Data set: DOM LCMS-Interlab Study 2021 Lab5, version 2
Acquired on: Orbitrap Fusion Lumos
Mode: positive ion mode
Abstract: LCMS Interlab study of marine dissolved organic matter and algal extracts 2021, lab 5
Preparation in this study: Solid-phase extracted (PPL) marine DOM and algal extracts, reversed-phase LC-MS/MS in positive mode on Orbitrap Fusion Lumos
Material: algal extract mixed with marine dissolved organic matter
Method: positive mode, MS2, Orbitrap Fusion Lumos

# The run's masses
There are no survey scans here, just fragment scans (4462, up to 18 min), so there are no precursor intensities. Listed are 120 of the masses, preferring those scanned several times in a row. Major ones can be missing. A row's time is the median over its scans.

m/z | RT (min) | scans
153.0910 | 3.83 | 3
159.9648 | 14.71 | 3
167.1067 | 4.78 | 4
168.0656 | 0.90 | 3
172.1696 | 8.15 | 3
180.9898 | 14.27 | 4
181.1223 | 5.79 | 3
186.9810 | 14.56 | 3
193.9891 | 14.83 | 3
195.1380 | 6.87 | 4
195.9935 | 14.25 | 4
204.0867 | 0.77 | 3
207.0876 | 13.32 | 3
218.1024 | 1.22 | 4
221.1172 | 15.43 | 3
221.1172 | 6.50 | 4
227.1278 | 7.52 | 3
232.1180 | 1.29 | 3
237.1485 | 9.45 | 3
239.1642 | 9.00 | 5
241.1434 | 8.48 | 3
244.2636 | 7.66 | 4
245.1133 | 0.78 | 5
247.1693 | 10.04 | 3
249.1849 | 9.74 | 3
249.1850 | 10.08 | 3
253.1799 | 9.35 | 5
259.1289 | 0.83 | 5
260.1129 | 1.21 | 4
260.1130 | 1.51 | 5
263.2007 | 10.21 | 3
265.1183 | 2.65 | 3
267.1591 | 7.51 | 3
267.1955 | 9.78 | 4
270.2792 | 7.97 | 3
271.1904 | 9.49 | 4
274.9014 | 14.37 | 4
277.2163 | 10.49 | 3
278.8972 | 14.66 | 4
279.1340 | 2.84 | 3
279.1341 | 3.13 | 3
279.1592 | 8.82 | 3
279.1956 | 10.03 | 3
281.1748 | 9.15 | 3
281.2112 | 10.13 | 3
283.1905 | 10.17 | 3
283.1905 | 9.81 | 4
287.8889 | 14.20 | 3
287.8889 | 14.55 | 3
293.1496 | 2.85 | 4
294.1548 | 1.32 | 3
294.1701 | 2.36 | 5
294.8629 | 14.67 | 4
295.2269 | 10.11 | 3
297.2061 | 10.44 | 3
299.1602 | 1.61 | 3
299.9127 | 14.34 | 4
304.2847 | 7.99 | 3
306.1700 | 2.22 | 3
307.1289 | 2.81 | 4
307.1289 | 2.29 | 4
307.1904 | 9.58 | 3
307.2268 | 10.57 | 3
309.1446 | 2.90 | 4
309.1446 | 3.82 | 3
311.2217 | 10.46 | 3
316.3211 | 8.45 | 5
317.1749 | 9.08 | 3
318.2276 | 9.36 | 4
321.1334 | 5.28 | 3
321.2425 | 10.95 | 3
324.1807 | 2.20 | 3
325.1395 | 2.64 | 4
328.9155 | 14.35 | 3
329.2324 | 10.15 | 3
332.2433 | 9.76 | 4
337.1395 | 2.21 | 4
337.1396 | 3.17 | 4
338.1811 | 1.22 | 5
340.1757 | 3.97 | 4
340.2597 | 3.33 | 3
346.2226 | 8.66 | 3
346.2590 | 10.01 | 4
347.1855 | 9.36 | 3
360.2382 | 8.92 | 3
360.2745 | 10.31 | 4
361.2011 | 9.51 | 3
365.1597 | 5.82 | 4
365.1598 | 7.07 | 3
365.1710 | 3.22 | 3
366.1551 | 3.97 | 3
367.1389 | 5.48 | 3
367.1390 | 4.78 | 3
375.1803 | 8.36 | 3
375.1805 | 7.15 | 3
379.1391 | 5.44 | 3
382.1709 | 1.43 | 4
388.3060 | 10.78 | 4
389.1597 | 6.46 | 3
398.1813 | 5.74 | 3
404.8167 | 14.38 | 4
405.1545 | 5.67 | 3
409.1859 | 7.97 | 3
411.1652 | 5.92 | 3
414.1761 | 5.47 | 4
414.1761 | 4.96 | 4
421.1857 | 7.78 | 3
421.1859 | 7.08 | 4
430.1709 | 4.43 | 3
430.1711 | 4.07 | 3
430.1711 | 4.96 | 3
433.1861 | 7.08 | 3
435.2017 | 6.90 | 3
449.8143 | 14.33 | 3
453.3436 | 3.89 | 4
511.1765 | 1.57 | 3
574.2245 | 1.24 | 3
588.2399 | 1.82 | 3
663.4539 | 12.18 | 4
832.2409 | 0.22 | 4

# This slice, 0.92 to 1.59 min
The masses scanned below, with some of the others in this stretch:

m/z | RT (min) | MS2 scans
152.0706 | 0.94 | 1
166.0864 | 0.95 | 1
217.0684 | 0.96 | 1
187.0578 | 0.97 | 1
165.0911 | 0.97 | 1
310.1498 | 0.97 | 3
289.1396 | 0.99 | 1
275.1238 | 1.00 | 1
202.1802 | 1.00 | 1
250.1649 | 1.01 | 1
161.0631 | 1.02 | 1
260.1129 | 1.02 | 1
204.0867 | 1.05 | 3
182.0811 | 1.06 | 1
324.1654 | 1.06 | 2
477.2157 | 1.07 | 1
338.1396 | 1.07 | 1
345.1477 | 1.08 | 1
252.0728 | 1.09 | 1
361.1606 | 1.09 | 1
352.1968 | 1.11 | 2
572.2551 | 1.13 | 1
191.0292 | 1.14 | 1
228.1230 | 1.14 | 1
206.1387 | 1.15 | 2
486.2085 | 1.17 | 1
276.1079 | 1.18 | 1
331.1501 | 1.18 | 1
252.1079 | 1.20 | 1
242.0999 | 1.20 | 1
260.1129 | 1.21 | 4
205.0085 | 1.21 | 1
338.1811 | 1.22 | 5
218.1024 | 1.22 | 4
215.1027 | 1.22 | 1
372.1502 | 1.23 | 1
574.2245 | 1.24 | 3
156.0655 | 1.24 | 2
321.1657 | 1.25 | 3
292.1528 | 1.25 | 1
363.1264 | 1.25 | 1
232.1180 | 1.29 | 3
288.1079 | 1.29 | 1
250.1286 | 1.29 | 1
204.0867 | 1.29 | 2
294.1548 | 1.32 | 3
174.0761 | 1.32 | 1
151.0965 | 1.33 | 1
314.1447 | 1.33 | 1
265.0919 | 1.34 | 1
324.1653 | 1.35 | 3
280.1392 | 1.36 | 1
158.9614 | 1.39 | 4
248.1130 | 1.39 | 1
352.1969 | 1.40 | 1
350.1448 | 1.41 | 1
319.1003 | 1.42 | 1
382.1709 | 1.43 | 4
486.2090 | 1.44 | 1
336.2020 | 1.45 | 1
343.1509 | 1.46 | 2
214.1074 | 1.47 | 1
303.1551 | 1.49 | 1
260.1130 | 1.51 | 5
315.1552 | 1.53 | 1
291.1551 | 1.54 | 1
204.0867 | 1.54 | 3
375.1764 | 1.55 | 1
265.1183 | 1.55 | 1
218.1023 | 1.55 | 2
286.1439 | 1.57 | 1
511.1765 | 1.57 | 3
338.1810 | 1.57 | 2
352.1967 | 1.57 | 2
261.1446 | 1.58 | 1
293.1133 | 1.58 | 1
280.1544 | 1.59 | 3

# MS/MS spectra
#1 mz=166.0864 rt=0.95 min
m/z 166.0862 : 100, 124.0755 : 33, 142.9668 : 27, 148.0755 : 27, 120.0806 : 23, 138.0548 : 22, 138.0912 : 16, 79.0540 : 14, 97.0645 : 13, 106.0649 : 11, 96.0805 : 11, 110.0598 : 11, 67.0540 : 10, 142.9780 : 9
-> Composition C9H12NO2+; not identified further.
Structure candidates for C9H11NO2 [M+H]+, most likely first: O=C1CCC2=C(CCCC2=O)N1 (19%); other (81%)
Peak formulas, by exact mass: 166.0862 C9H12NO2+ precursor; 148.0755 C9H10NO+; 138.0912 C8H12NO+; 138.0548 C7H8NO2+; 124.0755 C7H10NO+; 120.0806 C8H10N+; 110.0598 C6H8NO+; 106.0649 C7H8N+; 97.0645 C6H9O+; 96.0805 C6H10N+; 79.0540 C6H7+; 67.0540 C5H7+

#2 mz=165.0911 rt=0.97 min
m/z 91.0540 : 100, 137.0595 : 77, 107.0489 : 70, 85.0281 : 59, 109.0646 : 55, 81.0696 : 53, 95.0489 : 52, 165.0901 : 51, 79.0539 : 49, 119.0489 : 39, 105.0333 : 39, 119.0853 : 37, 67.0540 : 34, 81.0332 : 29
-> Precursor ion composition C10H13O2+; no structure assigned.
Peak formulas, by exact mass: 165.0901 C10H13O2+ precursor; 137.0595 C8H9O2+; 119.0853 C9H11+; 119.0489 C8H7O+; 109.0646 C7H9O+; 107.0489 C7H7O+; 105.0333 C7H5O+; 95.0489 C6H7O+; 91.0540 C7H7+; 85.0281 C4H5O2+; 81.0696 C6H9+; 81.0332 C5H5O+; 79.0539 C6H7+; 67.0540 C5H7+

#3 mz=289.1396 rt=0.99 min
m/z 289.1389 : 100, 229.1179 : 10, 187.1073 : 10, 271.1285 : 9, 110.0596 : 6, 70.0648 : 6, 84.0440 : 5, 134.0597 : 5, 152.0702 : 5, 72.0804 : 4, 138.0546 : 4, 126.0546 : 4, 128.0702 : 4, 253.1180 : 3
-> Composition C12H21N2O6+; not identified further.
Peak formulas, by exact mass: 289.1389 C12H21N2O6+ precursor; 271.1285 C12H19N2O5+; 253.1180 C12H17N2O4+; 229.1179 C10H17N2O4+; 187.1073 C8H15N2O3+; 152.0702 C8H10NO2+; 138.0546 C7H8NO2+; 134.0597 C8H8NO+; 128.0702 C6H10NO2+; 126.0546 C6H8NO2+; 110.0596 C6H8NO+; 84.0440 C4H6NO+; 72.0804 C4H10N+; 70.0648 C4H8N+

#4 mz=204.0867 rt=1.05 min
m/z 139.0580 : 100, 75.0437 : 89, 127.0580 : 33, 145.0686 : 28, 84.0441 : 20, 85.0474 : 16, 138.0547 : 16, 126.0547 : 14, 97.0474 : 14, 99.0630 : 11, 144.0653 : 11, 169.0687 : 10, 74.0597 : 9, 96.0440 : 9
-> Composition C8H14NO5+; not identified further. Possibly formed in the source. Much of the strong signal is not assigned to this ion.

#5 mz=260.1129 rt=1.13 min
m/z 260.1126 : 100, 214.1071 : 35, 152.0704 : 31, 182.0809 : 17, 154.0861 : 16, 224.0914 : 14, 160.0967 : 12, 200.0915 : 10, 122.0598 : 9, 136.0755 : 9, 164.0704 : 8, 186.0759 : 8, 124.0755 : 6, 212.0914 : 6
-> C11H18NO6+; most likely C11H17NO6 as [M+H]+. No structure assigned. Likely class: Carboxylic acids and derivatives.
Peak formulas, by exact mass: 260.1126 C11H18NO6+ precursor; 224.0914 C11H14NO4+; 214.1071 C10H16NO4+; 212.0914 C10H14NO4+; 200.0915 C9H14NO4+; 186.0759 C8H12NO4+; 182.0809 C9H12NO3+; 164.0704 C9H10NO2+; 160.0967 C7H14NO3+; 154.0861 C8H12NO2+; 152.0704 C8H10NO2+; 136.0755 C8H10NO+; 124.0755 C7H10NO+; 122.0598 C7H8NO+

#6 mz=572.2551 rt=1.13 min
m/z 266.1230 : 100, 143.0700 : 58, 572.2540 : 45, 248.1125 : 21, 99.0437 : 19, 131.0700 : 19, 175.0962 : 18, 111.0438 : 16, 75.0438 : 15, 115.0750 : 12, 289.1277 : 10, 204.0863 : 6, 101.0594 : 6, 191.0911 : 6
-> Ion formula probably C23H42NO15+.
Peak formulas, by exact mass: 572.2540 C23H42NO15+ precursor; 289.1277 C13H21O7+; 266.1230 C10H20NO7+; 248.1125 C10H18NO6+; 204.0863 C8H14NO5+; 191.0911 C8H15O5+; 175.0962 C8H15O4+; 143.0700 C7H11O3+; 131.0700 C6H11O3+; 115.0750 C6H11O2+; 111.0438 C6H7O2+; 101.0594 C5H9O2+; 99.0437 C5H7O2+; 75.0438 C3H7O2+

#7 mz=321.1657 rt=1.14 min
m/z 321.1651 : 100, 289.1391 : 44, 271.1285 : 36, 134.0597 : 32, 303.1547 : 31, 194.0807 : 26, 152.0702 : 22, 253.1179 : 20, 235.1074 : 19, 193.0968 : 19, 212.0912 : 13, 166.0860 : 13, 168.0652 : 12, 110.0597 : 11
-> C13H25N2O7+; most likely C13H24N2O7 as [M+H]+. No structure assigned.
Peak formulas, by exact mass: 321.1651 C13H25N2O7+ precursor; 303.1547 C13H23N2O6+; 289.1391 C12H21N2O6+; 271.1285 C12H19N2O5+; 253.1179 C12H17N2O4+; 235.1074 C12H15N2O3+; 212.0912 C10H14NO4+; 194.0807 C10H12NO3+; 193.0968 C10H13N2O2+; 168.0652 C8H10NO3+; 166.0860 C9H12NO2+; 152.0702 C8H10NO2+; 134.0597 C8H8NO+; 110.0597 C6H8NO+

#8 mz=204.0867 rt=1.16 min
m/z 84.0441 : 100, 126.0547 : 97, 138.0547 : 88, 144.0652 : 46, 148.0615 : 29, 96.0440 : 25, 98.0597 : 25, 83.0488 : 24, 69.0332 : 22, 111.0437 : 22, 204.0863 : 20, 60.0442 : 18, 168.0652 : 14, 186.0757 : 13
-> [M+H-H2O]+ of C8H15NO6; probably N-acetylglucosamine, CC(=O)NC1C(O)OC(CO)C(O)C1O or a near isomer. Likely class: Organooxygen compounds.
Structure candidates for C8H15NO6 [M+H-H2O]+, most likely first: N-acetylglucosamine, CC(=O)NC1C(O)OC(CO)C(O)C1O (44%); N-Acetyl-D-Mannosamine, CC(=O)NC(C=O)C(O)C(O)C(O)CO (5%); other (51%)
Peak formulas, by exact mass: 204.0863 C8H14NO5+ precursor; 186.0757 C8H12NO4+; 168.0652 C8H10NO3+; 144.0652 C6H10NO3+; 138.0547 C7H8NO2+; 126.0547 C6H8NO2+; 111.0437 C6H7O2+; 98.0597 C5H8NO+; 96.0440 C5H6NO+; 84.0441 C4H6NO+; 83.0488 C5H7O+; 69.0332 C4H5O+; 60.0442 C2H6NO+

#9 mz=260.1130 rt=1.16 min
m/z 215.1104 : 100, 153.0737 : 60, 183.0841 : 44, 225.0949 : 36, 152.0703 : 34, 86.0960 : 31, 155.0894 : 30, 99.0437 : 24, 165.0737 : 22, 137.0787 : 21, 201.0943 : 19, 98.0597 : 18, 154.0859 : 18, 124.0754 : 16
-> Ion formula probably C11H18NO6+. A better scan would help confirm this. Much of the strong signal is not assigned to this ion.

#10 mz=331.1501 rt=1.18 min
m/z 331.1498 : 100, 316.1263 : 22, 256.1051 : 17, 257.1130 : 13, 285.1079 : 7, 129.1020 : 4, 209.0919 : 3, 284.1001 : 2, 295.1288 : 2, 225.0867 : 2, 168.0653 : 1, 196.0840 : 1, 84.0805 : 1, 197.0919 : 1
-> C14H23N2O7+; most likely C14H22N2O7 as [M+H]+. No structure assigned. Likely class: Carboxylic acids and derivatives.
Peak formulas, by exact mass: 331.1498 C14H23N2O7+ precursor; 316.1263 C13H20N2O7+•; 295.1288 C14H19N2O5+; 285.1079 C12H17N2O6+; 284.1001 C12H16N2O6+•; 257.1130 C11H17N2O5+; 256.1051 C11H16N2O5+•; 225.0867 C10H13N2O4+; 209.0919 C10H13N2O3+; 197.0919 C9H13N2O3+; 168.0653 C8H10NO3+; 129.1020 C6H13N2O+; 84.0805 C5H10N+

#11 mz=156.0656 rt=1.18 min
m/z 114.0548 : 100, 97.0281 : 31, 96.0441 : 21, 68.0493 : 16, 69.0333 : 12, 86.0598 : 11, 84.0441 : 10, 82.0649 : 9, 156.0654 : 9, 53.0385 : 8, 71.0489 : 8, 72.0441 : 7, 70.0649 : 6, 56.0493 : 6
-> Composition C7H10NO3+; not identified further.
Peak formulas, by exact mass: 156.0654 C7H10NO3+ precursor; 114.0548 C5H8NO2+; 97.0281 C5H5O2+; 96.0441 C5H6NO+; 86.0598 C4H8NO+; 84.0441 C4H6NO+; 82.0649 C5H8N+; 72.0441 C3H6NO+; 71.0489 C4H7O+; 70.0649 C4H8N+; 69.0333 C4H5O+; 68.0493 C4H6N+; 56.0493 C3H6N+; 53.0385 C4H5+

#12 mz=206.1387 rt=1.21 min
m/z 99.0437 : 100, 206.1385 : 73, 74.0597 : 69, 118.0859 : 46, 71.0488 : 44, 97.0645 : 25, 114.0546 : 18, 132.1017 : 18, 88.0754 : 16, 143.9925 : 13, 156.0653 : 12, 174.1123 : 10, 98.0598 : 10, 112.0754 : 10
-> Composition C9H20NO4+; not identified further.
Peak formulas, by exact mass: 206.1385 C9H20NO4+ precursor; 174.1123 C8H16NO3+; 132.1017 C6H14NO2+; 118.0859 C5H12NO2+; 112.0754 C6H10NO+; 99.0437 C5H7O2+; 98.0598 C5H8NO+; 97.0645 C6H9O+; 88.0754 C4H10NO+; 74.0597 C3H8NO+; 71.0488 C4H7O+

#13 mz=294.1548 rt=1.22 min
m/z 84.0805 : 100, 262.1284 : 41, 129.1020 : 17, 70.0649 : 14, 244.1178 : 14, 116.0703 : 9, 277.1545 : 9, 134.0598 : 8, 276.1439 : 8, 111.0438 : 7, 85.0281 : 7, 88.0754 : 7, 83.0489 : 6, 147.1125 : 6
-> C12H24NO7+; most likely C12H23NO7 as [M+H]+. No structure assigned. Likely class: Organooxygen compounds.
Peak formulas, by exact mass: 276.1439 C12H22NO6+; 262.1284 C11H20NO6+; 244.1178 C11H18NO5+; 134.0598 C8H8NO+; 116.0703 C5H10NO2+; 111.0438 C6H7O2+; 88.0754 C4H10NO+; 85.0281 C4H5O2+; 84.0805 C5H10N+; 83.0489 C5H7O+; 70.0649 C4H8N+

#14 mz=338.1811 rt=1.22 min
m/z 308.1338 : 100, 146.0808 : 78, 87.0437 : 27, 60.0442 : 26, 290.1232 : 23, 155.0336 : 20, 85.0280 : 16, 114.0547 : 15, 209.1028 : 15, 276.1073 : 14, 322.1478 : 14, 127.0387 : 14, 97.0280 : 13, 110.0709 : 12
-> Ion formula probably C14H28NO8+.
Peak formulas, by exact mass: 308.1338 C12H22NO8+; 290.1232 C12H20NO7+; 276.1073 C11H18NO7+; 155.0336 C7H7O4+; 146.0808 C6H12NO3+; 127.0387 C6H7O3+; 114.0547 C5H8NO2+; 97.0280 C5H5O2+; 87.0437 C4H7O2+; 85.0280 C4H5O2+; 60.0442 C2H6NO+

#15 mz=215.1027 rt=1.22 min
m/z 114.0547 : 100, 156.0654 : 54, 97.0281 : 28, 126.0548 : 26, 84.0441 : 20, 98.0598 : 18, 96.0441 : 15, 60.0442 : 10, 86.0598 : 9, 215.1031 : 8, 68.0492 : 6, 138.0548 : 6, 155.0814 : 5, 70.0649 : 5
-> Composition C9H15N2O4+; not identified further.
Peak formulas, by exact mass: 215.1031 C9H15N2O4+ precursor; 156.0654 C7H10NO3+; 155.0814 C7H11N2O2+; 138.0548 C7H8NO2+; 126.0548 C6H8NO2+; 114.0547 C5H8NO2+; 98.0598 C5H8NO+; 97.0281 C5H5O2+; 96.0441 C5H6NO+; 86.0598 C4H8NO+; 84.0441 C4H6NO+; 70.0649 C4H8N+; 68.0492 C4H6N+; 60.0442 C2H6NO+

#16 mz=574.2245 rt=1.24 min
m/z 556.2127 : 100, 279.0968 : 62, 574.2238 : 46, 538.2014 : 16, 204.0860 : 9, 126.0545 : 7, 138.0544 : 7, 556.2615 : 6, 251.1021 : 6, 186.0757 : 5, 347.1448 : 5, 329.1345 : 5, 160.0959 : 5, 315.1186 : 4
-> Precursor loses H2O to 556.2127, 2 H2O to 538.2014. Formula candidates: C24H36N3O13+, score 0.57. The first would be C24H35N3O13 as [M+H]+. Under C24H36N3O13+: peaks explained: 556.2127 C24H34N3O12+, 538.2014 C24H32N3O11+, 347.1448 C14H23N2O8+, 329.1345 C14H21N2O7+, 315.1186 C13H19N2O7+, 279.0968 C13H15N2O5+, 251.1021 C12H15N2O4+, 204.0860 C8H14NO5+, 186.0757 C8H12NO4+, 160.0959 C7H14NO3+, 138.0544 C7H8NO2+, 126.0545 C6H8NO2+. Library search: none.

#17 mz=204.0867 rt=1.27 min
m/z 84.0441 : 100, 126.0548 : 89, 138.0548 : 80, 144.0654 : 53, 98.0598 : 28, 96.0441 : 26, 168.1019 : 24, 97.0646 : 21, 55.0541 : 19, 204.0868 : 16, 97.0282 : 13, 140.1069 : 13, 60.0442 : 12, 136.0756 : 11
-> [M+H-H2O]+ of C8H15NO6; probably N-acetylglucosamine, CC(=O)NC1C(O)OC(CO)C(O)C1O or a near isomer. Likely class: Organooxygen compounds.
Structure candidates, most likely first: N-acetylglucosamine, CC(=O)NC1C(O)OC(CO)C(O)C1O as [M+H-H2O]+ (27%); N-Acetyl-D-Mannosamine, CC(=O)NC(C=O)C(O)C(O)C(O)CO as [M+H-H2O]+ (12%); CC(=O)NC1C2OCC(O2)C(O)C1O as [M+H]+ (10%); CC(=O)NC1C(O)C(O)OC(CO)C1O as [M+H-H2O]+ (4%); other (47%)
Peak formulas, by exact mass: 204.0868 C8H14NO5+ precursor; 144.0654 C6H10NO3+; 138.0548 C7H8NO2+; 126.0548 C6H8NO2+; 98.0598 C5H8NO+; 97.0646 C6H9O+; 97.0282 C5H5O2+; 96.0441 C5H6NO+; 84.0441 C4H6NO+; 60.0442 C2H6NO+; 55.0541 C4H7+

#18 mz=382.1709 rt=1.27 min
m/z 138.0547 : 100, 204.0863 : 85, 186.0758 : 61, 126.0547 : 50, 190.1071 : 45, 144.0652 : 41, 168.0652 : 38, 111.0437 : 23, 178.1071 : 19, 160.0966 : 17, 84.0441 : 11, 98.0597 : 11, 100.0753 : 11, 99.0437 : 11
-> [M+H]+ of C15H27NO10; a weak lead is alpha-Fucp-(1->3)-GlcpNAcOMe, COC1OC(CO)C(O)C(OC2OC(C)C(O)C(O)C2O)C1NC(C)=O or something close to it. Likely class: Organooxygen compounds.
Peak formulas, by exact mass: 204.0863 C8H14NO5+; 190.1071 C8H16NO4+; 186.0758 C8H12NO4+; 178.1071 C7H16NO4+; 168.0652 C8H10NO3+; 160.0966 C7H14NO3+; 144.0652 C6H10NO3+; 138.0547 C7H8NO2+; 126.0547 C6H8NO2+; 111.0437 C6H7O2+; 100.0753 C5H10NO+; 99.0437 C5H7O2+; 98.0597 C5H8NO+; 84.0441 C4H6NO+

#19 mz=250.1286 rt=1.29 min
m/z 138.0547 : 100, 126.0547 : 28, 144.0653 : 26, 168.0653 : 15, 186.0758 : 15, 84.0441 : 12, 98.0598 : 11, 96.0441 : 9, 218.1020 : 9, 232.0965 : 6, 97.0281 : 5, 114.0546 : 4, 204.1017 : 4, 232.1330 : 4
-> C10H20NO6+; most likely C10H19NO6 as [M+H]+. No structure assigned. Likely class: Organooxygen compounds.
Peak formulas, by exact mass: 218.1020 C9H16NO5+; 186.0758 C8H12NO4+; 168.0653 C8H10NO3+; 144.0653 C6H10NO3+; 138.0547 C7H8NO2+; 126.0547 C6H8NO2+; 114.0546 C5H8NO2+; 98.0598 C5H8NO+; 97.0281 C5H5O2+; 96.0441 C5H6NO+; 84.0441 C4H6NO+

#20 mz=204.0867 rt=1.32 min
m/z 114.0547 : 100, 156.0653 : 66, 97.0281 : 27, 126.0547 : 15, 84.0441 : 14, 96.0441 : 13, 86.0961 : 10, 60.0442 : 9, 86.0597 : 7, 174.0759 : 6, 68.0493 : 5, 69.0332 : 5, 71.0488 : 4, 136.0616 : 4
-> Composition C8H14NO5+; not identified further.
Peak formulas, by exact mass: 174.0759 C7H12NO4+; 156.0653 C7H10NO3+; 126.0547 C6H8NO2+; 114.0547 C5H8NO2+; 97.0281 C5H5O2+; 96.0441 C5H6NO+; 86.0961 C5H12N+; 86.0597 C4H8NO+; 84.0441 C4H6NO+; 71.0488 C4H7O+; 69.0332 C4H5O+; 68.0493 C4H6N+; 60.0442 C2H6NO+

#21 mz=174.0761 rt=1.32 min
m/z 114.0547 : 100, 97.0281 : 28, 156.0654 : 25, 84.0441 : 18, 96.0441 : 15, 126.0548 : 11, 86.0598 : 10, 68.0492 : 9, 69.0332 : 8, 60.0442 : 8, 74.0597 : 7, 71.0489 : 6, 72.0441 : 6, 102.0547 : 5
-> Composition C7H12NO4+; not identified further.
Peak formulas, by exact mass: 156.0654 C7H10NO3+; 126.0548 C6H8NO2+; 114.0547 C5H8NO2+; 102.0547 C4H8NO2+; 97.0281 C5H5O2+; 96.0441 C5H6NO+; 86.0598 C4H8NO+; 84.0441 C4H6NO+; 74.0597 C3H8NO+; 72.0441 C3H6NO+; 71.0489 C4H7O+; 69.0332 C4H5O+; 68.0492 C4H6N+; 60.0442 C2H6NO+

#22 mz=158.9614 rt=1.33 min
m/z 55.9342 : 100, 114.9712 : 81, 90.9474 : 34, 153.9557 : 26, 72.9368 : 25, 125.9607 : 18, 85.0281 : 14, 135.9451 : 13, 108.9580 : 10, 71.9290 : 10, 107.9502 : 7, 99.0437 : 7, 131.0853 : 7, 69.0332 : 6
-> Reads as salt cluster ion.

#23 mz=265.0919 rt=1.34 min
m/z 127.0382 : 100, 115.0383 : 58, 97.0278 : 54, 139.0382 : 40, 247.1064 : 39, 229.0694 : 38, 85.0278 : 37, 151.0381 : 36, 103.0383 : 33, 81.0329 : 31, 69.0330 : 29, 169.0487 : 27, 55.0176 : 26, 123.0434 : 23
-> Composition C10H17O8+; not identified further.
Peak formulas, by exact mass: 229.0694 C10H13O6+; 169.0487 C8H9O4+; 151.0381 C8H7O3+; 139.0382 C7H7O3+; 127.0382 C6H7O3+; 123.0434 C7H7O2+; 115.0383 C5H7O3+; 103.0383 C4H7O3+; 97.0278 C5H5O2+; 85.0278 C4H5O2+; 81.0329 C5H5O+; 69.0330 C4H5O+; 55.0176 C3H3O+

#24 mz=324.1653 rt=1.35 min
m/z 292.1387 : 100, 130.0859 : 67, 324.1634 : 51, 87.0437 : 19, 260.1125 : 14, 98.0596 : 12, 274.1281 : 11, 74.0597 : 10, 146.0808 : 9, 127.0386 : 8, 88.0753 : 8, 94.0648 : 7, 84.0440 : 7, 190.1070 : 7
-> Composition C13H26NO8+; not identified further. Likely class: Organooxygen compounds.
Peak formulas, by exact mass: 324.1634 C13H26NO8+ precursor; 292.1387 C12H22NO7+; 274.1281 C12H20NO6+; 260.1125 C11H18NO6+; 190.1070 C8H16NO4+; 146.0808 C6H12NO3+; 130.0859 C6H12NO2+; 127.0386 C6H7O3+; 98.0596 C5H8NO+; 94.0648 C6H8N+; 88.0753 C4H10NO+; 87.0437 C4H7O2+; 84.0440 C4H6NO+; 74.0597 C3H8NO+

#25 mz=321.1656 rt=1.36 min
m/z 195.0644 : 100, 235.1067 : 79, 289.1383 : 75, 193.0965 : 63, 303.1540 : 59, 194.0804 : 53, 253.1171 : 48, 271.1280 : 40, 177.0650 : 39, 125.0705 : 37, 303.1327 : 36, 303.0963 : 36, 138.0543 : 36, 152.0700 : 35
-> C13H25N2O7+; most likely C13H24N2O7 as [M+H]+. No structure assigned.
Peak formulas, by exact mass: 303.1540 C13H23N2O6+; 289.1383 C12H21N2O6+; 271.1280 C12H19N2O5+; 253.1171 C12H17N2O4+; 235.1067 C12H15N2O3+; 195.0644 C10H11O4+; 194.0804 C10H12NO3+; 193.0965 C10H13N2O2+; 152.0700 C8H10NO2+; 138.0543 C7H8NO2+; 125.0705 C6H9N2O+

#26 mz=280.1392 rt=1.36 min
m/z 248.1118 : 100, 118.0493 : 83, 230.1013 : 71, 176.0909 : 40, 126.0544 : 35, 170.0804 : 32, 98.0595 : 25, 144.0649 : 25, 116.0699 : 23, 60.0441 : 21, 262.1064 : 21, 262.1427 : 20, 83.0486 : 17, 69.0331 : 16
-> C11H22NO7+; most likely C11H21NO7 as [M+H]+. No structure assigned.
Peak formulas, by exact mass: 248.1118 C10H18NO6+; 230.1013 C10H16NO5+; 176.0909 C7H14NO4+; 170.0804 C8H12NO3+; 144.0649 C6H10NO3+; 126.0544 C6H8NO2+; 118.0493 C4H8NO3+; 116.0699 C5H10NO2+; 98.0595 C5H8NO+; 83.0486 C5H7O+; 69.0331 C4H5O+; 60.0441 C2H6NO+

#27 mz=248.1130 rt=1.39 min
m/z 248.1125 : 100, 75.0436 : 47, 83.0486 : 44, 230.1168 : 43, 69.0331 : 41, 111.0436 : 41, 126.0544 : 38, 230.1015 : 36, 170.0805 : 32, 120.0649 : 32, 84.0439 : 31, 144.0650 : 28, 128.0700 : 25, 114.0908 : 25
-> Composition C10H18NO6+; not identified further.
Peak formulas, by exact mass: 248.1125 C10H18NO6+ precursor; 230.1015 C10H16NO5+; 170.0805 C8H12NO3+; 144.0650 C6H10NO3+; 128.0700 C6H10NO2+; 126.0544 C6H8NO2+; 120.0649 C4H10NO3+; 114.0908 C6H12NO+; 111.0436 C6H7O2+; 84.0439 C4H6NO+; 83.0486 C5H7O+; 75.0436 C3H7O2+; 69.0331 C4H5O+

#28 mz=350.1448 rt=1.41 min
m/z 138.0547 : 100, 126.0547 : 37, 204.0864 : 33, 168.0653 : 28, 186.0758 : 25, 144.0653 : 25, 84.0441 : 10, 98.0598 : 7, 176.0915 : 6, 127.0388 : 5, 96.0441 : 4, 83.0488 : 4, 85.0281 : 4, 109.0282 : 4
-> Composition C14H24NO9+; not identified further.
Peak formulas, by exact mass: 204.0864 C8H14NO5+; 186.0758 C8H12NO4+; 176.0915 C7H14NO4+; 168.0653 C8H10NO3+; 144.0653 C6H10NO3+; 138.0547 C7H8NO2+; 127.0388 C6H7O3+; 126.0547 C6H8NO2+; 98.0598 C5H8NO+; 96.0441 C5H6NO+; 85.0281 C4H5O2+; 84.0441 C4H6NO+; 83.0488 C5H7O+

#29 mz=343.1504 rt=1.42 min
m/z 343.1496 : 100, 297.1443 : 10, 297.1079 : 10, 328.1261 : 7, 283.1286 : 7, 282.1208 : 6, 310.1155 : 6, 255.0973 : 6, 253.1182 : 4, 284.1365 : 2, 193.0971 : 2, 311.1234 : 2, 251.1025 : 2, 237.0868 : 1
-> C15H23N2O7+; most likely C15H22N2O7 as [M+H]+. No structure assigned. Likely class: Carboxylic acids and derivatives.
Peak formulas, by exact mass: 343.1496 C15H23N2O7+ precursor; 328.1261 C14H20N2O7+•; 311.1234 C14H19N2O6+; 310.1155 C14H18N2O6+•; 297.1443 C14H21N2O5+; 297.1079 C13H17N2O6+; 284.1365 C13H20N2O5+•; 283.1286 C13H19N2O5+; 282.1208 C13H18N2O5+•; 255.0973 C11H15N2O5+; 253.1182 C12H17N2O4+; 251.1025 C12H15N2O4+; 237.0868 C11H13N2O4+; 193.0971 C10H13N2O2+

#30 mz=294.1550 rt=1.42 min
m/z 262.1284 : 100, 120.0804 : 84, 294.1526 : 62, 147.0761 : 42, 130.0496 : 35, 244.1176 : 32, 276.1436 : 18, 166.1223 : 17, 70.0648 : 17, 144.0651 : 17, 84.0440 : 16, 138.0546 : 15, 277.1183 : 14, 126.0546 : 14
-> C12H24NO7+; most likely C12H23NO7 as [M+H]+. No structure assigned.
Structure candidates for C12H23NO7 [M+H]+, most likely first: COC1OC(C)C(NC(=O)C(O)CCO)C(O)C1OC (10%); other (90%)
Peak formulas, by exact mass: 294.1526 C12H24NO7+ precursor; 276.1436 C12H22NO6+; 262.1284 C11H20NO6+; 244.1176 C11H18NO5+; 166.1223 C10H16NO+; 144.0651 C6H10NO3+; 138.0546 C7H8NO2+; 130.0496 C5H8NO3+; 126.0546 C6H8NO2+; 120.0804 C8H10N+; 84.0440 C4H6NO+; 70.0648 C4H8N+

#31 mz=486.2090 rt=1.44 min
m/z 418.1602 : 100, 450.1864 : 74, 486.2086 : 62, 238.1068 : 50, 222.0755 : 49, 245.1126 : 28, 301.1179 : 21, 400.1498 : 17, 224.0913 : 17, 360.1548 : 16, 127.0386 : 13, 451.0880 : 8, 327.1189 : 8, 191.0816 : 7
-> Precursor loses 2 H2O to 450.1864. Low-mass fragments fit 127.0386 C6H7O3+. Formula: undetermined. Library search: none.

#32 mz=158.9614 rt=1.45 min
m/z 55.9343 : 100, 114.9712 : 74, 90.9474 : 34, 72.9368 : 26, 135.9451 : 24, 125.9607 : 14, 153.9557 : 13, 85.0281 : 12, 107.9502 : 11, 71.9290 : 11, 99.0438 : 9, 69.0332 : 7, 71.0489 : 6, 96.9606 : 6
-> Reads as salt cluster ion.

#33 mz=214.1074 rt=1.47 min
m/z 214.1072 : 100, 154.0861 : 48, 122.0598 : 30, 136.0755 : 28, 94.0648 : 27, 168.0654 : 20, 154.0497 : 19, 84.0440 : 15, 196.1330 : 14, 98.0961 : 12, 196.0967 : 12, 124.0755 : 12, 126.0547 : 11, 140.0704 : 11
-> Composition C10H16NO4+; not identified further.
Peak formulas, by exact mass: 214.1072 C10H16NO4+ precursor; 196.0967 C10H14NO3+; 168.0654 C8H10NO3+; 154.0861 C8H12NO2+; 154.0497 C7H8NO3+; 140.0704 C7H10NO2+; 136.0755 C8H10NO+; 126.0547 C6H8NO2+; 124.0755 C7H10NO+; 122.0598 C7H8NO+; 98.0961 C6H12N+; 94.0648 C6H8N+; 84.0440 C4H6NO+

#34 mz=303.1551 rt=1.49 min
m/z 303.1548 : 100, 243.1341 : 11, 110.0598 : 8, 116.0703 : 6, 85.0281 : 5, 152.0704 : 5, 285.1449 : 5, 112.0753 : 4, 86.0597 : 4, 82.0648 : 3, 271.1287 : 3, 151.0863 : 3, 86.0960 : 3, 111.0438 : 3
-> Composition C13H23N2O6+; not identified further.
Peak formulas, by exact mass: 303.1548 C13H23N2O6+ precursor; 271.1287 C12H19N2O5+; 243.1341 C11H19N2O4+; 152.0704 C8H10NO2+; 151.0863 C8H11N2O+; 116.0703 C5H10NO2+; 112.0753 C6H10NO+; 111.0438 C6H7O2+; 110.0598 C6H8NO+; 86.0960 C5H12N+; 86.0597 C4H8NO+; 85.0281 C4H5O2+; 82.0648 C5H8N+

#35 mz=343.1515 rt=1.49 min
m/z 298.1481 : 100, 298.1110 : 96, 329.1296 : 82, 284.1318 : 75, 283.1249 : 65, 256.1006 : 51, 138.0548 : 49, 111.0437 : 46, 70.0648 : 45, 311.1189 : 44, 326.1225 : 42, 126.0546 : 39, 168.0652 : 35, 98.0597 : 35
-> Low-mass fragments fit 168.0652 C8H10NO3+, 138.0548 C7H8NO2+, 126.0546 C6H8NO2+, 111.0437 C6H7O2+, 98.0597 C5H8NO+, 70.0648 C4H8N+. Often a marker: 70.0648 (proline immonium); isomers are possible. Formula: undetermined. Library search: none.

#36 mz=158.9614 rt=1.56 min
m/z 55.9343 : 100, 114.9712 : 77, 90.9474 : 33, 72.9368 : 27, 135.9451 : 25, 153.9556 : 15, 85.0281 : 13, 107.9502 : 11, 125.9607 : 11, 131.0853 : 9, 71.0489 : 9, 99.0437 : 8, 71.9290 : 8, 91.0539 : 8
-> Reads as salt cluster ion.

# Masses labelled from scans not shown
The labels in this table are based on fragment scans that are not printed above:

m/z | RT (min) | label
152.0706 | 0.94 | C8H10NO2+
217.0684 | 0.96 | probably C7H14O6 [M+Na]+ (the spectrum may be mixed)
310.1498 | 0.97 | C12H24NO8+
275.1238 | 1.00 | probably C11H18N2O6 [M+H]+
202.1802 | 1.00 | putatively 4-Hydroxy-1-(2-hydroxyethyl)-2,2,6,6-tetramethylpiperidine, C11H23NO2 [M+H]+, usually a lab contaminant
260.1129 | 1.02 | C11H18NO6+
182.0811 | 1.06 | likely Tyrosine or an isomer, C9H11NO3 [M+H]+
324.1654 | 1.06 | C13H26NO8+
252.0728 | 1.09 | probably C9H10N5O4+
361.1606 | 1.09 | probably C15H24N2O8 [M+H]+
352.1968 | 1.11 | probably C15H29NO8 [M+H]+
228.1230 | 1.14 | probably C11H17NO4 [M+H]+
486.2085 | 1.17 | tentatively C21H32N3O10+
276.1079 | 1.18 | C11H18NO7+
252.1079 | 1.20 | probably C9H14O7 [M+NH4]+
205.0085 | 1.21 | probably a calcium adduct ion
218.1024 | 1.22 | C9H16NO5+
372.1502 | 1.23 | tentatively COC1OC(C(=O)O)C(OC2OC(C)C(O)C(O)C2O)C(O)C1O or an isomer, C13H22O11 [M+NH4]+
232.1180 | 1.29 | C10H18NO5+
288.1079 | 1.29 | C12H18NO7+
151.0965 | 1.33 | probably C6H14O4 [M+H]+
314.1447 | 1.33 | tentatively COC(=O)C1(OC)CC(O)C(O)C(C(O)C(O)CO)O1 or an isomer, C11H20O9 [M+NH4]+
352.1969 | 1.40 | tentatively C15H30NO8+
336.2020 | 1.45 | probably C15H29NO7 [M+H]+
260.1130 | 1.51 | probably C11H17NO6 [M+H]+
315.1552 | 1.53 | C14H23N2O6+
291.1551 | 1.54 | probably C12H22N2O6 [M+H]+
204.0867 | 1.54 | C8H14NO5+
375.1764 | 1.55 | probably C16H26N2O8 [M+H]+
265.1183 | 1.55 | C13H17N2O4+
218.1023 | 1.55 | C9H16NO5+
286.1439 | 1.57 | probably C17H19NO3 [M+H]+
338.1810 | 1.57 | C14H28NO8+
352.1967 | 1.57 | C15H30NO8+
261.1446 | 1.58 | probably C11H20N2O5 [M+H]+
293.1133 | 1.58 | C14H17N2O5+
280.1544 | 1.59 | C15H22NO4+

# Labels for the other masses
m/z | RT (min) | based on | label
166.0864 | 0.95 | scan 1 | C9H12NO2+
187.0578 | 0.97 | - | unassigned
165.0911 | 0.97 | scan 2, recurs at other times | C10H13O2+ (perhaps background, or a peak's tail)
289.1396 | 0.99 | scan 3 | C12H21N2O6+
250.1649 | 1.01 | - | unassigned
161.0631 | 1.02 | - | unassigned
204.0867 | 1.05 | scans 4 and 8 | likely N-acetylglucosamine or an isomer, C8H15NO6 [M+H-H2O]+
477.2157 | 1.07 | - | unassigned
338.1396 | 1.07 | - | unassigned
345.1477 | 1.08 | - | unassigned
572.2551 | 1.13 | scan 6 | tentatively C23H42NO15+
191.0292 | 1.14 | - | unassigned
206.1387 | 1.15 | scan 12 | C9H20NO4+
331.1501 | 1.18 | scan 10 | probably C14H22N2O7 [M+H]+
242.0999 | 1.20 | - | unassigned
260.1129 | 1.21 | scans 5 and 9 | probably C11H17NO6 [M+H]+
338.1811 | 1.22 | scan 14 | tentatively C14H28NO8+
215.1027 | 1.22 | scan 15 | C9H15N2O4+
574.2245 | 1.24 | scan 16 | unassigned
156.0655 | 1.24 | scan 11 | C7H10NO3+
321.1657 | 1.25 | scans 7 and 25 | probably C13H24N2O7 [M+H]+
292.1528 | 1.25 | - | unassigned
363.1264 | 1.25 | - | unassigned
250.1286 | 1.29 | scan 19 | probably C10H19NO6 [M+H]+
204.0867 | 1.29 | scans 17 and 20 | likely N-acetylglucosamine or an isomer, C8H15NO6 [M+H-H2O]+
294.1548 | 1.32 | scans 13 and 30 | probably C12H23NO7 [M+H]+
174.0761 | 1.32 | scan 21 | C7H12NO4+
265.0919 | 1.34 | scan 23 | C10H17O8+
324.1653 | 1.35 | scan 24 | C13H26NO8+
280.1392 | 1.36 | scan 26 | probably C11H21NO7 [M+H]+
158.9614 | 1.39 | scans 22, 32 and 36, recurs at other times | probably a salt cluster ion (perhaps background, or a peak's tail)
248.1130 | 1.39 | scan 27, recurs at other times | C10H18NO6+ (perhaps background, or a peak's tail)
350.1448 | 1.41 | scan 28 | C14H24NO9+
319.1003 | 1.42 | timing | probably [M+Na]+ of the molecule that gives 314.1447 (tentatively COC(=O)C1(OC)CC(O)C(O)C(C(O)C(O)CO)O1 or an isomer)
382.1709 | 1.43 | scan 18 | tentatively alpha-Fucp-(1->3)-GlcpNAcOMe or an isomer, C15H27NO10 [M+H]+
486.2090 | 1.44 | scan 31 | unassigned
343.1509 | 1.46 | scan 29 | probably C15H22N2O7 [M+H]+
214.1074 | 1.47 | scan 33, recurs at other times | C10H16NO4+ (perhaps background, or a peak's tail)
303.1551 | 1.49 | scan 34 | C13H23N2O6+
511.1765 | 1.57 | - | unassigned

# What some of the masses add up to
- At 1.33 min, 2 masses probably come from one molecule, tentatively COC(=O)C1(OC)CC(O)C(O)C(C(O)C(O)CO)O1 or an isomer (C11H20O9): 314.1447 [M+NH4]+ and 319.1003 [M+Na]+.